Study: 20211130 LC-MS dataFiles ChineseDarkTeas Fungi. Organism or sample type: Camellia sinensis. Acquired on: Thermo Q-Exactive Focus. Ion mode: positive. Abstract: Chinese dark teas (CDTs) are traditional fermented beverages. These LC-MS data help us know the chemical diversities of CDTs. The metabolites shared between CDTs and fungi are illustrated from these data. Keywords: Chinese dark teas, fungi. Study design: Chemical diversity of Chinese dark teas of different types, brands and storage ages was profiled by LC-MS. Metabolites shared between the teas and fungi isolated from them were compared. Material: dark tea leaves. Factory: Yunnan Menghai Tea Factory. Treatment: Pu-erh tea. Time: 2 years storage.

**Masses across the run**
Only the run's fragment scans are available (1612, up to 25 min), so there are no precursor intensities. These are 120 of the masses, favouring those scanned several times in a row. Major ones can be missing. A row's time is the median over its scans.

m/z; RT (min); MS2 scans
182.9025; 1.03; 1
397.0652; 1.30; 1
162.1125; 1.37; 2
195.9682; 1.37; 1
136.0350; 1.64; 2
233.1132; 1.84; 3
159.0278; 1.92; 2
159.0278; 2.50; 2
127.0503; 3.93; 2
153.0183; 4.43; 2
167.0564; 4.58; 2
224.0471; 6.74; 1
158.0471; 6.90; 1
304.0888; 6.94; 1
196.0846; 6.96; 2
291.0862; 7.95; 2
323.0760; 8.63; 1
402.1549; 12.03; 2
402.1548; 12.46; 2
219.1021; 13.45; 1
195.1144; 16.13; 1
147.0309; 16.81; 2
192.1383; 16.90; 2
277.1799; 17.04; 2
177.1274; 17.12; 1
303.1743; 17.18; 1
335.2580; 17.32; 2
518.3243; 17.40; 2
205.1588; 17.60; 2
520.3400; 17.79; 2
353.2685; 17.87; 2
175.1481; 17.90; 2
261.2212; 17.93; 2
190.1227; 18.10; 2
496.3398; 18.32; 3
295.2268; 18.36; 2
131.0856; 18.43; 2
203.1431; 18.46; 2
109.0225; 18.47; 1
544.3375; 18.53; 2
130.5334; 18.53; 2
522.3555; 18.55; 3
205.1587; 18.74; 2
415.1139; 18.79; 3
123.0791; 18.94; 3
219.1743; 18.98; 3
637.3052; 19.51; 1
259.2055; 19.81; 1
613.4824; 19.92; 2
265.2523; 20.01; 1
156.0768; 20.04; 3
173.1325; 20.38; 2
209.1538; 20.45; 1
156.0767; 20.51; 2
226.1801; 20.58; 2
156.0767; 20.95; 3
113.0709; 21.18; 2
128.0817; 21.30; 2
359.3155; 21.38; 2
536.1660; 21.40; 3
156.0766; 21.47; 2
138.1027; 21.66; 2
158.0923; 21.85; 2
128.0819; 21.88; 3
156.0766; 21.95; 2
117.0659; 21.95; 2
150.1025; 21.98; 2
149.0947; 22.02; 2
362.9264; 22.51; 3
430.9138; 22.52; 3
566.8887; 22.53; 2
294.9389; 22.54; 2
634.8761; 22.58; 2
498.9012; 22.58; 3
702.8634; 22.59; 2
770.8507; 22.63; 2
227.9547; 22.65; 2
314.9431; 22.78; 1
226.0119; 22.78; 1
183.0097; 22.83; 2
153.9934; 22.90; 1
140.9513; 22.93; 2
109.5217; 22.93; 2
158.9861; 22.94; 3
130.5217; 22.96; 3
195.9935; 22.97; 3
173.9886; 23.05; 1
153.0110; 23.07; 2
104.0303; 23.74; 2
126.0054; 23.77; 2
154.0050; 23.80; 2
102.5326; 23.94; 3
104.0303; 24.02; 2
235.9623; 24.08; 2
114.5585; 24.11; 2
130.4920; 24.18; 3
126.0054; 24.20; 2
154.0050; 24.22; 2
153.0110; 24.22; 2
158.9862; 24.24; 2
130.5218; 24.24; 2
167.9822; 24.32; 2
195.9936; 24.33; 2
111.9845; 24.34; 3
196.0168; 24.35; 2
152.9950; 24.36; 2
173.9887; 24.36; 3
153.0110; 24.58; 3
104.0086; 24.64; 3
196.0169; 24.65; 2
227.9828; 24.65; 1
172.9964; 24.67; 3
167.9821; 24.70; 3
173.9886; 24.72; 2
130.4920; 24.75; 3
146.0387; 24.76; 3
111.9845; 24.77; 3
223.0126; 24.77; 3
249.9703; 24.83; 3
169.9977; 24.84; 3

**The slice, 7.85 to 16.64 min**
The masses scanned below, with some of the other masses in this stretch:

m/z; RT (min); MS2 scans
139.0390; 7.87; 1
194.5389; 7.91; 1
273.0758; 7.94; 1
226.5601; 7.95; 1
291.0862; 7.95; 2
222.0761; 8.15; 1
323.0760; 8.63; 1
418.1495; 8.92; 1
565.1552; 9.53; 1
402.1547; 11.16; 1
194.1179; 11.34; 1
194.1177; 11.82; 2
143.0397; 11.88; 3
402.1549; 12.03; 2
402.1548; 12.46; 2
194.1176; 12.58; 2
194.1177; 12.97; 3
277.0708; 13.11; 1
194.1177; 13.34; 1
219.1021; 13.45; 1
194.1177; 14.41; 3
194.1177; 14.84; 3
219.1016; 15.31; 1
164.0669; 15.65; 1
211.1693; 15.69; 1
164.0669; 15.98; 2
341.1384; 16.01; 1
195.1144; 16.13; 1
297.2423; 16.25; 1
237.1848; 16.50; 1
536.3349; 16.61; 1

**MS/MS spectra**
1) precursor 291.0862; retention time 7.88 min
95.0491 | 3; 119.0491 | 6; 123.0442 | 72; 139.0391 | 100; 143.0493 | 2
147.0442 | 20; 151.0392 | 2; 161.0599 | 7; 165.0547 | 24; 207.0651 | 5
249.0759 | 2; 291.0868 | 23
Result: [M+H]+, C15H14O6, Oc1cc(O)c2c(c1)OC(c1ccc(O)c(O)c1)C(O)C2, epicatechin [level 2] Ambiguous: 3`,4,4`,5,7-Pentahydroxyflavan (Oc1cc(O)c2c(c1)OC(c1ccc(O)c(O)c1)CC2O) fits too. Compound class: Flavonoids.
Annotated peaks: 291.0868 precursor; 249.0759 C13H13O5+; 207.0651 C11H11O4+; 165.0547 C9H9O3+; 161.0599 C10H9O2+; 151.0392 C8H7O3+; 147.0442 C9H7O2+; 143.0493 C10H7O+; 139.0391 C7H7O3+; 123.0442 C7H7O2+; 119.0491 C8H7O+; 95.0491 C6H7O+

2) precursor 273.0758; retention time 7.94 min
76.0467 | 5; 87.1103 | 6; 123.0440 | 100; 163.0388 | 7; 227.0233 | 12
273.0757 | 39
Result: The ion is C15H13O5+. Estimated probability 0.94.
Annotated peaks: 273.0757 precursor; 163.0388 C9H7O3+; 123.0440 C7H7O2+

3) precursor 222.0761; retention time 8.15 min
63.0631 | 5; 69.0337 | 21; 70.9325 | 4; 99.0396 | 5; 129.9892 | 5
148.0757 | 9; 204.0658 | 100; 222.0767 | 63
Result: Ion C11H12NO4+, likely [M+H]+ of C11H11NO4; structure open. Estimated probability 0.94.
Ranked candidates for C11H11NO4 [M+H]+: 0.16 2-hydroxy-5-(2-methylprop-2-enoylamino)benzoic acid, C=C(C)C(=O)Nc1ccc(O)c(C(=O)O)c1; 0.05 O=C1CCCNc2cc(C(=O)O)ccc2O1; 0.04 5-[[(E)-but-2-enoyl]amino]-2-hydroxybenzoic acid, CC=CC(=O)Nc1ccc(O)c(C(=O)O)c1; 0.75 something else
Annotated peaks: 222.0767 precursor; 204.0658 C11H10NO3+; 148.0757 C9H10NO+; 69.0337 C4H5O+

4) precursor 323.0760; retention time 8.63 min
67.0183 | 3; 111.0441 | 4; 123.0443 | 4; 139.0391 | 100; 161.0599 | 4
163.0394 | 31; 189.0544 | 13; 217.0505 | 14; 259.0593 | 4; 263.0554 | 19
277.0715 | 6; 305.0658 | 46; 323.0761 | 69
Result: Ion C15H15O8+, likely [M+H]+ of C15H14O8; structure open. Estimated probability 0.98. Class: Benzopyrans.
Ranked candidates for C15H14O8 [M+H]+: 0.09 O=C(O)CC1OC(=O)C=C1C1Oc2cc(O)cc(O)c2CC1O; 0.09 O=C1C=C(C2Oc3cc(O)cc(O)c3CC2O)CC(C(=O)O)O1; 0.09 O=C(O)CC12OC(=O)CC1OC1Cc3c(O)cc(O)cc3OC12; 0.04 2-(3,4-dihydroxyphenyl)-4H-chromene-2,3,3,5,7-pentol, Oc1cc(O)c2c(c1)OC(O)(c1ccc(O)c(O)c1)C(O)(O)C2; 0.03 Leucodelphinidin, Oc1cc(O)c2c(c1)OC(c1cc(O)c(O)c(O)c1)C(O)C2O; 0.66 something else
Annotated peaks: 323.0761 precursor; 305.0658 C15H13O7+; 277.0715 C14H13O6+; 263.0554 C13H11O6+; 217.0505 C12H9O4+; 189.0544 C11H9O3+; 163.0394 C9H7O3+; 139.0391 C7H7O3+

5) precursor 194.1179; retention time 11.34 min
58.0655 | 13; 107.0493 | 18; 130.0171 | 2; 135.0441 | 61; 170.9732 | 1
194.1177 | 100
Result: Ion C11H16NO2+, likely [M]+ of C11H16NO2; structure open. Estimated probability 0.87.
Ranked candidates for C11H16NO2 [M]+: 0.52 (4-carboxyphenyl)methyl-trimethylazanium, C[N+](C)(C)Cc1ccc(C(=O)O)cc1; 0.06 (3-carboxyphenyl)methyl-trimethylazanium, C[N+](C)(C)Cc1cccc(C(=O)O)c1; 0.42 something else
Annotated peaks: 194.1177 precursor; 135.0441 C8H7O2+; 107.0493 C7H7O+; 58.0655 C3H8N+

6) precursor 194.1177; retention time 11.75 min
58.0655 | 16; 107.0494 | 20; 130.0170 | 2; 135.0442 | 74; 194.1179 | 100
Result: Ion C11H16NO2+, likely [M]+ of C11H16NO2; structure open. Estimated probability 0.87.
Ranked candidates for C11H16NO2 [M]+: 0.52 (4-carboxyphenyl)methyl-trimethylazanium, C[N+](C)(C)Cc1ccc(C(=O)O)cc1; 0.06 (3-carboxyphenyl)methyl-trimethylazanium, C[N+](C)(C)Cc1cccc(C(=O)O)c1; 0.42 something else
Annotated peaks: 194.1179 precursor; 135.0442 C8H7O2+; 107.0494 C7H7O+; 58.0655 C3H8N+

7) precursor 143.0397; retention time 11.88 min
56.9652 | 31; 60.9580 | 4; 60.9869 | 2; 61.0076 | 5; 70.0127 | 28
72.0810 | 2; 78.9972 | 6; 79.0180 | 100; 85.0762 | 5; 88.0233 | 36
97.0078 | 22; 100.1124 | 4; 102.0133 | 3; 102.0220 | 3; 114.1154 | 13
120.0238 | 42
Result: Unassigned.

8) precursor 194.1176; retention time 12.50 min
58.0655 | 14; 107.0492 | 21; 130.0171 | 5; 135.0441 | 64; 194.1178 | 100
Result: Ion C11H16NO2+, likely [M]+ of C11H16NO2; structure open. Estimated probability 0.87.
Ranked candidates for C11H16NO2 [M]+: 0.52 (4-carboxyphenyl)methyl-trimethylazanium, C[N+](C)(C)Cc1ccc(C(=O)O)cc1; 0.06 (3-carboxyphenyl)methyl-trimethylazanium, C[N+](C)(C)Cc1cccc(C(=O)O)c1; 0.42 something else
Annotated peaks: 194.1178 precursor; 135.0441 C8H7O2+; 107.0492 C7H7O+; 58.0655 C3H8N+

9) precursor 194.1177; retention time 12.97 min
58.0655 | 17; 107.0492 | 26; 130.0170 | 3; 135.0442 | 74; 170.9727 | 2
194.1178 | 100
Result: Ion C11H16NO2+, likely [M]+ of C11H16NO2; structure open. Estimated probability 0.87.
Ranked candidates for C11H16NO2 [M]+: 0.52 (4-carboxyphenyl)methyl-trimethylazanium, C[N+](C)(C)Cc1ccc(C(=O)O)cc1; 0.06 (3-carboxyphenyl)methyl-trimethylazanium, C[N+](C)(C)Cc1cccc(C(=O)O)c1; 0.42 something else
Annotated peaks: 194.1178 precursor; 135.0442 C8H7O2+; 107.0492 C7H7O+; 58.0655 C3H8N+

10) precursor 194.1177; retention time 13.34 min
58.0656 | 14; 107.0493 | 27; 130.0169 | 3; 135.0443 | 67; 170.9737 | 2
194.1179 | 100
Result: Ion C11H16NO2+, likely [M]+ of C11H16NO2; structure open. Estimated probability 0.87.
Ranked candidates for C11H16NO2 [M]+: 0.52 (4-carboxyphenyl)methyl-trimethylazanium, C[N+](C)(C)Cc1ccc(C(=O)O)cc1; 0.06 (3-carboxyphenyl)methyl-trimethylazanium, C[N+](C)(C)Cc1cccc(C(=O)O)c1; 0.42 something else
Annotated peaks: 194.1179 precursor; 135.0443 C8H7O2+; 107.0493 C7H7O+; 58.0656 C3H8N+

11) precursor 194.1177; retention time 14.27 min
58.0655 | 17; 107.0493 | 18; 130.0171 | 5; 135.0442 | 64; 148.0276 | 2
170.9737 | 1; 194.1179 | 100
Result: Ion C11H16NO2+, likely [M]+ of C11H16NO2; structure open. Estimated probability 0.87.
Ranked candidates for C11H16NO2 [M]+: 0.52 (4-carboxyphenyl)methyl-trimethylazanium, C[N+](C)(C)Cc1ccc(C(=O)O)cc1; 0.06 (3-carboxyphenyl)methyl-trimethylazanium, C[N+](C)(C)Cc1cccc(C(=O)O)c1; 0.42 something else
Annotated peaks: 194.1179 precursor; 135.0442 C8H7O2+; 107.0493 C7H7O+; 58.0655 C3H8N+

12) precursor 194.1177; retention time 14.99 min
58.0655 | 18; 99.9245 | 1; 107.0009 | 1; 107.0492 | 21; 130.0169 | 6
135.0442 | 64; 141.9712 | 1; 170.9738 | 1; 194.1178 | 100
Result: Ion C11H16NO2+, likely [M]+ of C11H16NO2; structure open. Estimated probability 0.87.
Ranked candidates for C11H16NO2 [M]+: 0.52 (4-carboxyphenyl)methyl-trimethylazanium, C[N+](C)(C)Cc1ccc(C(=O)O)cc1; 0.06 (3-carboxyphenyl)methyl-trimethylazanium, C[N+](C)(C)Cc1cccc(C(=O)O)c1; 0.42 something else
Annotated peaks: 194.1178 precursor; 135.0442 C8H7O2+; 107.0492 C7H7O+; 58.0655 C3H8N+

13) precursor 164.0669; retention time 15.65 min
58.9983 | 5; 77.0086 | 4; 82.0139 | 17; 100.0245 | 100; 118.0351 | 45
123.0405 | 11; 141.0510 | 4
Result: Probably not a sample metabolite as such: magnesium adduct ion, MgC6H10N3O+. Estimated probability 0.56.

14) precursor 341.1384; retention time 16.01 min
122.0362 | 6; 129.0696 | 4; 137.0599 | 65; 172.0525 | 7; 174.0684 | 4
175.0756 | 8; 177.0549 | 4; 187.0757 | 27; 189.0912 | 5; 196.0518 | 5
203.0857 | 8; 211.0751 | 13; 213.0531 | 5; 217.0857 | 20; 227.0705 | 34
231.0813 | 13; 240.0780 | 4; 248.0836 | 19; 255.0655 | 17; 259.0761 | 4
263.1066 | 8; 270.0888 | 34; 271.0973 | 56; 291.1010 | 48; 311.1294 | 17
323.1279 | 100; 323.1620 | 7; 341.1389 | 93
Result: The ion is C20H21O5+. A better scan would help confirm this. Estimated probability 0.94.
Annotated peaks: 341.1389 precursor; 323.1279 C20H19O4+; 291.1010 C19H15O3+; 271.0973 C16H15O4+; 270.0888 C16H14O4+•; 263.1066 C18H15O2+; 259.0761 C18H11O2+; 255.0655 C15H11O4+; 248.0836 C17H12O2+•; 231.0813 C17H11O+; 227.0705 C14H11O3+; 217.0857 C13H13O3+; 211.0751 C14H11O2+; 203.0857 C16H11+; 189.0912 C12H13O2+; 187.0757 C12H11O2+; 175.0756 C11H11O2+; 137.0599 C8H9O2+

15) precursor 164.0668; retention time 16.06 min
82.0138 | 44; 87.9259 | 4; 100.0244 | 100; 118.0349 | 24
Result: Probably not a sample metabolite as such: magnesium adduct ion, MgC6H10N3O+. A better scan would help confirm this. Estimated probability 0.81.

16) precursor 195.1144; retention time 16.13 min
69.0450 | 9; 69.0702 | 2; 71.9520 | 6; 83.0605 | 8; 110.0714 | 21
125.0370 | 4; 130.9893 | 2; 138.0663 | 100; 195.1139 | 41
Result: Best ion formula, uncertain: C8H20O3P+. This spectrum alone may not be enough to confirm it.

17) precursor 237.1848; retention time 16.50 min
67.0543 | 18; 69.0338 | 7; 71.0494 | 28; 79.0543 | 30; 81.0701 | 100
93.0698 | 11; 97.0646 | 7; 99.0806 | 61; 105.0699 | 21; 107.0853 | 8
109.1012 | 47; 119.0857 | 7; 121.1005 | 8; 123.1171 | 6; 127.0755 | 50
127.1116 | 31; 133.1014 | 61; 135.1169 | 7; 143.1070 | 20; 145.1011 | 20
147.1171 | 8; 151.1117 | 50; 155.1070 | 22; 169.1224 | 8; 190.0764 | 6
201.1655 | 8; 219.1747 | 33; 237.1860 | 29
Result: The ion is C15H25O2+. Estimated probability 1.00.
Annotated peaks: 237.1860 precursor; 219.1747 C15H23O+; 169.1224 C10H17O2+; 155.1070 C9H15O2+; 151.1117 C10H15O+; 147.1171 C11H15+; 143.1070 C8H15O2+; 135.1169 C10H15+; 133.1014 C10H13+; 127.1116 C8H15O+; 127.0755 C7H11O2+; 123.1171 C9H15+; 121.1005 C9H13+; 119.0857 C9H11+; 109.1012 C8H13+; 107.0853 C8H11+; 105.0699 C8H9+; 99.0806 C6H11O+; 97.0646 C6H9O+; 93.0698 C7H9+; 81.0701 C6H9+; 79.0543 C6H7+; 71.0494 C4H7O+; 69.0338 C4H5O+; 67.0543 C5H7+

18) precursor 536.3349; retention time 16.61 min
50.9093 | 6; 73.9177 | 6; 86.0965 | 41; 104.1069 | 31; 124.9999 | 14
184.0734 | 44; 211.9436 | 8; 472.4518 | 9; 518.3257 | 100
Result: Tentatively the lipid LPC 18:2;O (C26H50NO8P, [M+H]+). Estimated probability 0.90.
Annotated peaks: 518.3257 C26H49NO7P+; 184.0734 C5H15NO4P+; 124.9999 C2H6O4P+; 104.1069 C5H14NO+; 86.0965 C5H12N+

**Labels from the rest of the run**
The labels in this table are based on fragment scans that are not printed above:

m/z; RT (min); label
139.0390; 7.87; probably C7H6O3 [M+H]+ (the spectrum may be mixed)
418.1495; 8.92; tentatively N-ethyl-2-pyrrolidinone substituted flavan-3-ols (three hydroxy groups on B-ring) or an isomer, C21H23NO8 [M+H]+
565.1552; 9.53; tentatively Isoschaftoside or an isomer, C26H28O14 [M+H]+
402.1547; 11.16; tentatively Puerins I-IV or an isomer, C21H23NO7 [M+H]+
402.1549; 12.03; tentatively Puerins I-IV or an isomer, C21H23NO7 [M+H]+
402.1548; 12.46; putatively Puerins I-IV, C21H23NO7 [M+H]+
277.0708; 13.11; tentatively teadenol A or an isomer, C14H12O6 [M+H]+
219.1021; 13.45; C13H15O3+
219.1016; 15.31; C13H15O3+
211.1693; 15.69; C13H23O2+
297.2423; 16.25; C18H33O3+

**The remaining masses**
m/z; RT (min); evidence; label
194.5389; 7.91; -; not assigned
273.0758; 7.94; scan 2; C15H13O5+
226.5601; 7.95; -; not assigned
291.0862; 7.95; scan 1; putatively epicatechin or an isomer, C15H14O6 [M+H]+
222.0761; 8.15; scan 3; probably C11H11NO4 [M+H]+
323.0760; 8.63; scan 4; probably C15H14O8 [M+H]+
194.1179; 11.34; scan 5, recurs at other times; probably C11H16NO2 [M]+ (perhaps background, or a peak's tail)
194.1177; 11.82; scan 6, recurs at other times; probably C11H16NO2 [M]+ (perhaps background, or a peak's tail)
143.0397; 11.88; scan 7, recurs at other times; not assigned (perhaps background, or a peak's tail)
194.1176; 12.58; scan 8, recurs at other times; probably C11H16NO2 [M]+ (perhaps background, or a peak's tail)
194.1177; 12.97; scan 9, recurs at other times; probably C11H16NO2 [M]+ (perhaps background, or a peak's tail)
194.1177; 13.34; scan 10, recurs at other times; probably C11H16NO2 [M]+ (perhaps background, or a peak's tail)
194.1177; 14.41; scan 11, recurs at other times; probably C11H16NO2 [M]+ (perhaps background, or a peak's tail)
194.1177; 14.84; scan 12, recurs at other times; probably C11H16NO2 [M]+ (perhaps background, or a peak's tail)
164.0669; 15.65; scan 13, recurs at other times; probably a magnesium adduct ion (perhaps background, or a peak's tail)
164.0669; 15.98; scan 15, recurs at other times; probably a magnesium adduct ion (perhaps background, or a peak's tail)
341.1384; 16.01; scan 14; probably C20H21O5+
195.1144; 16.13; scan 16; tentatively C8H20O3P+
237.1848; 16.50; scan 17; C15H25O2+
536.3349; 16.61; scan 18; tentatively LPC 18:2;O, C26H50NO8P [M+H]+